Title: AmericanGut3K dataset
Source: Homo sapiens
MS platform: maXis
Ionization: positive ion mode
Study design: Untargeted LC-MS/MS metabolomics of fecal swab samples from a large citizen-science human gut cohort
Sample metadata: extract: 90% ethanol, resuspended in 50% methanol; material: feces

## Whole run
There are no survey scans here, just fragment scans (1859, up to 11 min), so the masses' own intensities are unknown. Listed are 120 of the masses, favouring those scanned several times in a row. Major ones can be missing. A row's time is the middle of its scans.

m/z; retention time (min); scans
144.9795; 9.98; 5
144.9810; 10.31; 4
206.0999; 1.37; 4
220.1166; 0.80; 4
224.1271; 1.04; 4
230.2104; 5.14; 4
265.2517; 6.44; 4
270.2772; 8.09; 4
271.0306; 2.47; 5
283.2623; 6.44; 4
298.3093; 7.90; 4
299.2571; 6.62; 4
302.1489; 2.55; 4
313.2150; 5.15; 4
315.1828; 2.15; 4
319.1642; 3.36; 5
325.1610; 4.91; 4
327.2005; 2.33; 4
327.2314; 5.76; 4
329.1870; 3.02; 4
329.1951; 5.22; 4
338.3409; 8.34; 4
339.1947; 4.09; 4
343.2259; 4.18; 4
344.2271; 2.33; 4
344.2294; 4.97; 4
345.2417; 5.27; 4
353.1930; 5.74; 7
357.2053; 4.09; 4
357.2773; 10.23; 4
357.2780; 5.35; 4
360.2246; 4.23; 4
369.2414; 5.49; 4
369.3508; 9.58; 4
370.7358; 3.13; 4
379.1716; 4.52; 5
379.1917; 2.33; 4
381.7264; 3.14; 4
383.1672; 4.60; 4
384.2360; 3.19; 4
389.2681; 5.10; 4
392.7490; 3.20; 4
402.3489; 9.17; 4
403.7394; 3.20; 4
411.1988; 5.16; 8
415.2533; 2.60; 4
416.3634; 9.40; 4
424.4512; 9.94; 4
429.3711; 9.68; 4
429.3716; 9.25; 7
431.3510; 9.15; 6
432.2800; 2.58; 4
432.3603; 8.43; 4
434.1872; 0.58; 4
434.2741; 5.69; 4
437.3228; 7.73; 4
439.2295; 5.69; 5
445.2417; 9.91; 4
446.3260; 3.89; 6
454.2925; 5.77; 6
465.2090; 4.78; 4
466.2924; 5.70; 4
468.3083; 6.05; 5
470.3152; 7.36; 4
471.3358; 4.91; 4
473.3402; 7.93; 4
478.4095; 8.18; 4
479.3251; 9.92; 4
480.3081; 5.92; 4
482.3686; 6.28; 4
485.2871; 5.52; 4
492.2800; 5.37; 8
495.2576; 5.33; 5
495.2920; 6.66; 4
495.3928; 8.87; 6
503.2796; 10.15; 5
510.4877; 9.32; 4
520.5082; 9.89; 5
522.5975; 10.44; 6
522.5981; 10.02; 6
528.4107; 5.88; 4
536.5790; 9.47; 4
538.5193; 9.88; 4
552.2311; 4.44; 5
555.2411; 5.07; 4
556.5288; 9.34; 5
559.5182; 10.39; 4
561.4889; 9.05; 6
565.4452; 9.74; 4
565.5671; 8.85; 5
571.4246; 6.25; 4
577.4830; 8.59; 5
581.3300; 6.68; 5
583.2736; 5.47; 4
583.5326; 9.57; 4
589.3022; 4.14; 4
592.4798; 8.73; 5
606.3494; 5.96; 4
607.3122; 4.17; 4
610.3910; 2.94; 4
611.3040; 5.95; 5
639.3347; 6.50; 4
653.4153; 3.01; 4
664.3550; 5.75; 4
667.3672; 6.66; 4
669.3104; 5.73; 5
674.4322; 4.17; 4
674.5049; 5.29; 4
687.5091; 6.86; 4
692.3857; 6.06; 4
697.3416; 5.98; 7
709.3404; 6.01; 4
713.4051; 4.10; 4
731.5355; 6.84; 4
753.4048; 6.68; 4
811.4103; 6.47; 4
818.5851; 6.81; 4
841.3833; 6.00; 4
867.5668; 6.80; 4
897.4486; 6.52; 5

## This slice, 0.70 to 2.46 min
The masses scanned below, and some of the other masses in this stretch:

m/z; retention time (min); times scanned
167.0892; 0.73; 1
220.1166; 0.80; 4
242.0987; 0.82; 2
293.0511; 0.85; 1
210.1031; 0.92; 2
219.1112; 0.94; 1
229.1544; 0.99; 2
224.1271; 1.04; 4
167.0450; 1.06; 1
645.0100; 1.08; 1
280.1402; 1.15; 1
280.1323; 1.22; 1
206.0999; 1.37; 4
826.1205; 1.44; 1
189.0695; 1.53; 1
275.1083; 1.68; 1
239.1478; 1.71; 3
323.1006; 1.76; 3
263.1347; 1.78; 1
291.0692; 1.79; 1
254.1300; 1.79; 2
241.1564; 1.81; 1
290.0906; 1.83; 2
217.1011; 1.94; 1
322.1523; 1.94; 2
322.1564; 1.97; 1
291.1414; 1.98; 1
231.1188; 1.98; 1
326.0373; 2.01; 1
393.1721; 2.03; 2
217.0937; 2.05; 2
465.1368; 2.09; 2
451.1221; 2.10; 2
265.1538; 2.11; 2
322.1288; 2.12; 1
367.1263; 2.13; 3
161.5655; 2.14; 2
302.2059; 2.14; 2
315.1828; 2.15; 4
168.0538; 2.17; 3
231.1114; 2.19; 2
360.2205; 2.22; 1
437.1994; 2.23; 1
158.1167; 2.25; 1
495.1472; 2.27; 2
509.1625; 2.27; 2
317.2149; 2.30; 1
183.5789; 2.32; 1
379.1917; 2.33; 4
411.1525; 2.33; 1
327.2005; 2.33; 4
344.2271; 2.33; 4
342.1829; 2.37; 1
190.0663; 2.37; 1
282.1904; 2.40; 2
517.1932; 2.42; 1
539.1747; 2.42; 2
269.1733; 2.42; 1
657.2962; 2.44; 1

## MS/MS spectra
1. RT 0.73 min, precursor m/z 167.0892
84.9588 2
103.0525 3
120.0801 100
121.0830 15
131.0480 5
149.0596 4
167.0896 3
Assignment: Likely Phenylalanine, NC(Cc1ccccc1)C(=O)O (C9H11NO2, [M+H]+). (p = 0.85) Likely class: Carboxylic acids and derivatives. What was isolated is the M+1 isotope of that ion.

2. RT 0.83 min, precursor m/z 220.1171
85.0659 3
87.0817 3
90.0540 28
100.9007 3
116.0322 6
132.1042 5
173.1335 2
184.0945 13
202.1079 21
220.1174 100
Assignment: [M+H]+ of C9H17NO5; best candidate, uncertain: pantothenic acid, CC(C)(CO)C(O)C(=O)NCCC(=O)O. This scan alone may not settle the call. (p = 0.53).
Structure candidates for C9H17NO5 [M+H]+, most likely first:
- pantothenic acid, CC(C)(CO)C(O)C(=O)NCCC(=O)O 53%
- other 47%
Peak assignments:
- m/z 90.0540 C3H8NO2+
- m/z 202.1079 C9H16NO4+ loss of H2O
- m/z 220.1174 C9H18NO5+ precursor

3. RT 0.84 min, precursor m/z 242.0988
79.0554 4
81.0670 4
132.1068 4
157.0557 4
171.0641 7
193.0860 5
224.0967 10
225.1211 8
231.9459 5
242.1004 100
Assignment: Appears at about the same time as scan 2, and together they fit one molecule, C9H17NO5, as [M+H]+ there and [M+Na]+ here. So this ion is probably C9H17NNaO5+.

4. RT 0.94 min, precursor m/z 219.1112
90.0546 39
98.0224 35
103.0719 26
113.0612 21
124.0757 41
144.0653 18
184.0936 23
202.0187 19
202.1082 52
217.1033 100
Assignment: Ion formula probably C12H15N2O2+. This scan alone may not settle the call.

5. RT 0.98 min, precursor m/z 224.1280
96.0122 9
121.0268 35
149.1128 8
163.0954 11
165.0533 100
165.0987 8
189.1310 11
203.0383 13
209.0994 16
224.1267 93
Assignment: Ion formula probably C12H18NO3+. (p = 0.79). Likely class: Benzene and substituted derivatives.
Peak assignments:
- m/z 165.0533 C9H9O3+ loss of C3H9N
- m/z 224.1267 C12H18NO3+ precursor

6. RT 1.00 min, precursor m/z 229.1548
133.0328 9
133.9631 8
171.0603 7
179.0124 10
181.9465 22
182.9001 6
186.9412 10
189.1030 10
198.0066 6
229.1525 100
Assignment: The ion is C11H21N2O3+. This scan alone may not settle the call.

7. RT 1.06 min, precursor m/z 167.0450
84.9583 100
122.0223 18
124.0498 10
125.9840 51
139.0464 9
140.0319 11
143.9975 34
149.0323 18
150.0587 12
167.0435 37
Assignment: The ion is C7H7N2O3+. This scan alone may not settle the call. Much of the strong signal is not assigned to this ion.

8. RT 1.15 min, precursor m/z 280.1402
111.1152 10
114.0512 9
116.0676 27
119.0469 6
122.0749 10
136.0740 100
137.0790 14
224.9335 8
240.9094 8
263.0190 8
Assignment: Ion formula probably C11H22NO7+. This scan alone may not settle the call.

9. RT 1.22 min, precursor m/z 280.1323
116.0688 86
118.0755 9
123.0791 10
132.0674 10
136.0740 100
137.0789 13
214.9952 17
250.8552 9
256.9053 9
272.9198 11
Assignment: Ion formula probably C18H18NO2+. This scan alone may not settle the call. Much of the strong signal is not assigned to this ion.

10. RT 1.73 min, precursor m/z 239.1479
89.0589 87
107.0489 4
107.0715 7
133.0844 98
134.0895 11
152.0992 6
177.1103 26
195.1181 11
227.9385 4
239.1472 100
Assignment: The ion is C10H23O6+. This scan alone may not settle the call.

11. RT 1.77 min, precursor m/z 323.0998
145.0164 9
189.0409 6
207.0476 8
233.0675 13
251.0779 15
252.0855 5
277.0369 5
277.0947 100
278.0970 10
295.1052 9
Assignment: [M+H]+ of C11H19N2O7P; best candidate, uncertain: CC(C)(C)c1onc(OCP(=O)(O)O)c1CC(N)C(=O)O. This scan alone may not settle the call. (p = 0.61).
Structure candidates for C11H19N2O7P [M+H]+, most likely first:
- CC(C)(C)c1onc(OCP(=O)(O)O)c1CC(N)C(=O)O 61%
- other 39%
Peak assignments:
- m/z 189.0409 C6H10N2O3P+
- m/z 233.0675 C8H14N2O4P+ loss of C3H6O3
- m/z 251.0779 C8H16N2O5P+ loss of C3H4O2
- m/z 277.0947 C10H18N2O5P+ loss of CH2O2
- m/z 295.1052 C10H20N2O6P+ loss of CO

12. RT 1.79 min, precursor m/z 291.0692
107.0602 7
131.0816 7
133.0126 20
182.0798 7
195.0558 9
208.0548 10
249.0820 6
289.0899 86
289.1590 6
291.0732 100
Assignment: By mass alone: 107.0602 C6H7N2+.

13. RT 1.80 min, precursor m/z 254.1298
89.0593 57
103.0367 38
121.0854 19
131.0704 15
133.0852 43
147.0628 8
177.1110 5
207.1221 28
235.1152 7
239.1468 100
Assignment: Unknown.

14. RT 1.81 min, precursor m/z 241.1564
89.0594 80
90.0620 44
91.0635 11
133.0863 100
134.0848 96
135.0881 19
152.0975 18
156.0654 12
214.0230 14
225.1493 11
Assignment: By mass alone: 156.0654 C7H10NO3+, 133.0863 C6H13O3+. Possible markers: 133.0863 (polyethylene glycol unit).

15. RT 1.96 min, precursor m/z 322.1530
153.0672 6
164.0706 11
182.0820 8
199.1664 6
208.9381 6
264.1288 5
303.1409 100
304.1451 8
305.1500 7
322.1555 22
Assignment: Ion formula probably C19H20N3O2+. This scan alone may not settle the call.

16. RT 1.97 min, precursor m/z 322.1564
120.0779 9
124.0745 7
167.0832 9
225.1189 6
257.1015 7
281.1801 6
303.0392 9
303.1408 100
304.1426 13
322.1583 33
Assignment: Ion formula probably C19H20N3O2+. This scan alone may not settle the call.

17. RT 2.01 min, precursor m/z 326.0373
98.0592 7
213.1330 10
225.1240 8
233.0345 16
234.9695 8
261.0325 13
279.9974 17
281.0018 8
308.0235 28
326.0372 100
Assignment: Ion formula probably C11H12N5O3S2+. This scan alone may not settle the call.

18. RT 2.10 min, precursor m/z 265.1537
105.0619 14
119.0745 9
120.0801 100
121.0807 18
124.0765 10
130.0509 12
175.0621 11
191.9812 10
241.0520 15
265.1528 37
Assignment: C14H21N2O3+; most likely C14H20N2O3 as [M+H]+. No structure assigned. (p = 0.87).
Structure candidates for C14H20N2O3 [M+H]+, most likely first:
- Phenylalanylvaline, CC(C)C(NC(=O)C(N)Cc1ccccc1)C(=O)O 18%
- other 82%
Peak assignments:
- m/z 120.0801 C8H10N+
- m/z 124.0765 C7H10NO+
- m/z 175.0621 C10H9NO2+•
- m/z 265.1528 C14H21N2O3+ precursor

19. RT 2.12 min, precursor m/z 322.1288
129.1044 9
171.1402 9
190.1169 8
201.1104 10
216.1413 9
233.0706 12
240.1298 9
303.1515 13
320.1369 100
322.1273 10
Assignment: Ion formula probably C17H16N5O2+. This scan alone may not settle the call.

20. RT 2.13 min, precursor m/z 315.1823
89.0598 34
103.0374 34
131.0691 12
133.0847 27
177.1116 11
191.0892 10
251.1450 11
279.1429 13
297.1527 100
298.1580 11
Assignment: Likely magnesium adduct ion: MgC15H31O3S+. (p = 0.50)

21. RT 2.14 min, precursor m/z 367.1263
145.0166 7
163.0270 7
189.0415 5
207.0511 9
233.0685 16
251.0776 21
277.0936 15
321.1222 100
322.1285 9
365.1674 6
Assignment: Ion formula probably C20H19N2O5+. This scan alone may not settle the call. (p = 0.87).
Peak assignments:
- m/z 233.0685 C12H11NO4+•
- m/z 251.0776 C12H13NO5+•
- m/z 277.0936 C14H15NO5+•
- m/z 321.1222 C19H17N2O3+ loss of CH2O2

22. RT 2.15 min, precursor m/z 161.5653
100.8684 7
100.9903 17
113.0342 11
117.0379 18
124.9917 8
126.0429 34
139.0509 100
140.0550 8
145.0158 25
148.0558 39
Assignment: Unknown.

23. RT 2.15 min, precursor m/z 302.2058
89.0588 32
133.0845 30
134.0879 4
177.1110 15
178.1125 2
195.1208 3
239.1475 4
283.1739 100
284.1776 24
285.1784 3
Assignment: Likely magnesium adduct ion: MgC16H31O2Na+. (p = 0.53)

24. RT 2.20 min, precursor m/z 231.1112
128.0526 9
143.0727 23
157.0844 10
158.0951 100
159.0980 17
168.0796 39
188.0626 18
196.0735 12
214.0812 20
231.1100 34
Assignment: Likely Tetrahydroharman-3-carboxylic acid, CC1NC(C(=O)O)Cc2c1[nH]c1ccccc21 (C13H14N2O2, [M+H]+). This scan alone may not settle the call. (p = 0.72).
Structure candidates for C13H14N2O2 [M+H]+, most likely first:
- Tetrahydroharman-3-carboxylic acid, CC1NC(C(=O)O)Cc2c1[nH]c1ccccc21 72%
- other 28%
Peak assignments:
- m/z 143.0727 C10H9N+•
- m/z 158.0951 C11H12N+ loss of C2H3NO2
- m/z 168.0796 C12H10N+ loss of CH5NO2
- m/z 231.1100 C13H15N2O2+ precursor

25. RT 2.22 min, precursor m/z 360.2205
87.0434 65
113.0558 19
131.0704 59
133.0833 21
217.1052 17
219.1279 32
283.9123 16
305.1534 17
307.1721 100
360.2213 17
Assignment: By mass alone: 131.0704 C6H11O3+, 87.0434 C4H7O2+. Tentative formulas, best first: C18H34NO4S+, score 0.31.

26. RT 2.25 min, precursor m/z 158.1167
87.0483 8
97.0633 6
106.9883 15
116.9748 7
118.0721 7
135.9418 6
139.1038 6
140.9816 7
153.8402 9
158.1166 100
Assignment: Ion formula probably C8H16NO2+. This scan alone may not settle the call.

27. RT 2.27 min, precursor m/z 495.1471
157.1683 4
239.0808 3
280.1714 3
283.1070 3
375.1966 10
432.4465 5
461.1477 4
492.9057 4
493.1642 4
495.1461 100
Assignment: Unassigned.

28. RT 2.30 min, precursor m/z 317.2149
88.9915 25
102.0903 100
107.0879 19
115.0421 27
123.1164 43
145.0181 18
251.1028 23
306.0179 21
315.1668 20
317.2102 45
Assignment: By mass alone: 123.1164 C9H15+.

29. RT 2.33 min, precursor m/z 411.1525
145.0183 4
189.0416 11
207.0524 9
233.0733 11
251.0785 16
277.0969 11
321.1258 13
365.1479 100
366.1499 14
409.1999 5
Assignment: Ion formula probably C22H23N2O6+. This scan alone may not settle the call. (p = 0.67).
Structure candidates for C22H22N2O6 [M+H]+, most likely first:
- COc1cccc(C2NC(Cc3ccccc3)(C(=O)O)C3C(=O)N(C)C(=O)C23)c1O 12%
- CCC1(C(=O)O)NC(c2cccc(OC)c2O)C2C(=O)N(c3ccccc3)C(=O)C21 11%
- COc1cccc(C2NC(C)(C(=O)O)C3C(=O)N(Cc4ccccc4)C(=O)C23)c1O 3%
- other 74%
Peak assignments:
- m/z 189.0416 C10H7NO3+•
- m/z 251.0785 C12H13NO5+•
- m/z 277.0969 C17H13N2O2+
- m/z 365.1479 C21H21N2O4+ loss of CH2O2

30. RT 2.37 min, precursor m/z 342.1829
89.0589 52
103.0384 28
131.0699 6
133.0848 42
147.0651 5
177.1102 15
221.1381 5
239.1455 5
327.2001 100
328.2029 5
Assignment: Likely magnesium adduct ion: MgC18H28N3S+. (p = 0.64)

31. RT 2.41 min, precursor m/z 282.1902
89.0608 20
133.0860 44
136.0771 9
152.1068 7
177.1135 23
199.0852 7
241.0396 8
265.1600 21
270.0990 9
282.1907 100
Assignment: The ion is C12H28NO6+. This scan alone may not settle the call.

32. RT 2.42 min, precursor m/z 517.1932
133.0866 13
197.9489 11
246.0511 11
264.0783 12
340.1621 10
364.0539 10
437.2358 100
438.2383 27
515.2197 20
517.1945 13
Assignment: Ion formula probably C18H38NaO13S+. This ion alone may not settle the call. (p = 0.63).
Peak assignments:
- m/z 133.0866 C6H13O3+
- m/z 437.2358 C18H38NaO10+ loss of SO3
- m/z 517.1945 C18H38NaO13S+ precursor

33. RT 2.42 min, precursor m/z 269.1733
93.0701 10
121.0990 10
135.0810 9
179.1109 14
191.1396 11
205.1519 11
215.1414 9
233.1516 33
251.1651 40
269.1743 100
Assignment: Ion formula probably C15H25O4+.

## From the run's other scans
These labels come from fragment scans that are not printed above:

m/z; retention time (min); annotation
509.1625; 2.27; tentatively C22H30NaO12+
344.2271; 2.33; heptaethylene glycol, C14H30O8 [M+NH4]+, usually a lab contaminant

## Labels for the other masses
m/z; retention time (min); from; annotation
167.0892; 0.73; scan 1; perhaps an isotope peak of C9H12NO2+
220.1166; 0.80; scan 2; tentatively pantothenic acid, C9H17NO5 [M+H]+
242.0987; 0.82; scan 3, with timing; probably [M+Na]+ of the molecule that gives 220.1166 (tentatively pantothenic acid)
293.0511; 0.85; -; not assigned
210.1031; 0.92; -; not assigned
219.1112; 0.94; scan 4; tentatively C12H15N2O2+
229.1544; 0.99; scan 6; probably C11H21N2O3+
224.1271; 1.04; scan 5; tentatively C12H18NO3+
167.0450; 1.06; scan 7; probably C7H7N2O3+ (the spectrum may be mixed)
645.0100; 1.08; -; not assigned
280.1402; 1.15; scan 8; tentatively C11H22NO7+
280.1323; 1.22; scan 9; tentatively C18H18NO2+ (the spectrum may be mixed)
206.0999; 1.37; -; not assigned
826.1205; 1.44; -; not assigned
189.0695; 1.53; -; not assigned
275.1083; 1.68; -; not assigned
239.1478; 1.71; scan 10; probably C10H23O6+
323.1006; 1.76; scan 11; tentatively CC(C)(C)c1onc(OCP(=O)(O)O)c1CC(N)C(=O)O, C11H19N2O7P [M+H]+
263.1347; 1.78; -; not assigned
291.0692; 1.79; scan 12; not assigned
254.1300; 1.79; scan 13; not assigned
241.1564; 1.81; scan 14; not assigned
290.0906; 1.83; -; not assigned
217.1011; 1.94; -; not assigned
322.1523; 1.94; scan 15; tentatively C19H20N3O2+
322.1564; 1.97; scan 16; tentatively C19H20N3O2+
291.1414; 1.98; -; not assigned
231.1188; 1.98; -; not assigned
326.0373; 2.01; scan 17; tentatively C11H12N5O3S2+
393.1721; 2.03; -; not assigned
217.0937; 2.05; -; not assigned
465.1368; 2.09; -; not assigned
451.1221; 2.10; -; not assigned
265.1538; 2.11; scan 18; probably C14H20N2O3 [M+H]+
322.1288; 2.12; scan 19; tentatively C17H16N5O2+
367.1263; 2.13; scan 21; tentatively C20H19N2O5+
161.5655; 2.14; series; probably a PEG-type polymer or detergent, one of a series with steps of C2H4O
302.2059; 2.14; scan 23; probably a magnesium adduct ion
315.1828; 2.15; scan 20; probably a magnesium adduct ion
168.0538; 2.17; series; probably a PEG-type polymer or detergent, one of a series with steps of C2H4O
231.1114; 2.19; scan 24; likely Tetrahydroharman-3-carboxylic acid, C13H14N2O2 [M+H]+
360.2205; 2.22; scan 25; not assigned
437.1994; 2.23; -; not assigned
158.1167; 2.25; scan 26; tentatively C8H16NO2+
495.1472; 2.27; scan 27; not assigned
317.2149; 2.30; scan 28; not assigned
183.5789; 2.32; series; probably a PEG-type polymer or detergent, one of a series with steps of C2H4O
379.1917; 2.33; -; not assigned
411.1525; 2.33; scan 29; tentatively C22H23N2O6+
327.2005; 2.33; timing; probably [M+H]+ of the molecule that gives 344.2271 (heptaethylene glycol), usually a lab contaminant
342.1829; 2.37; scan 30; probably a magnesium adduct ion, in a PEG-type series, so probably a contaminant
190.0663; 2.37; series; probably a PEG-type polymer or detergent, one of a series with steps of C2H4O
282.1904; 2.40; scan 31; probably C12H28NO6+
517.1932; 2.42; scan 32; tentatively C18H38NaO13S+
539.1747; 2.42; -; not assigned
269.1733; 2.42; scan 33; tentatively C15H25O4+
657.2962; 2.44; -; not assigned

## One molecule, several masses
- At 0.80 min, 2 masses probably come from one molecule, tentatively pantothenic acid (C9H17NO5): 220.1166 [M+H]+ and 242.0987 [M+Na]+.
- At 2.33 min, 2 masses probably come from one molecule, heptaethylene glycol (C14H30O8), usually a lab contaminant: 344.2271 [M+NH4]+ and 327.2005 [M+H]+.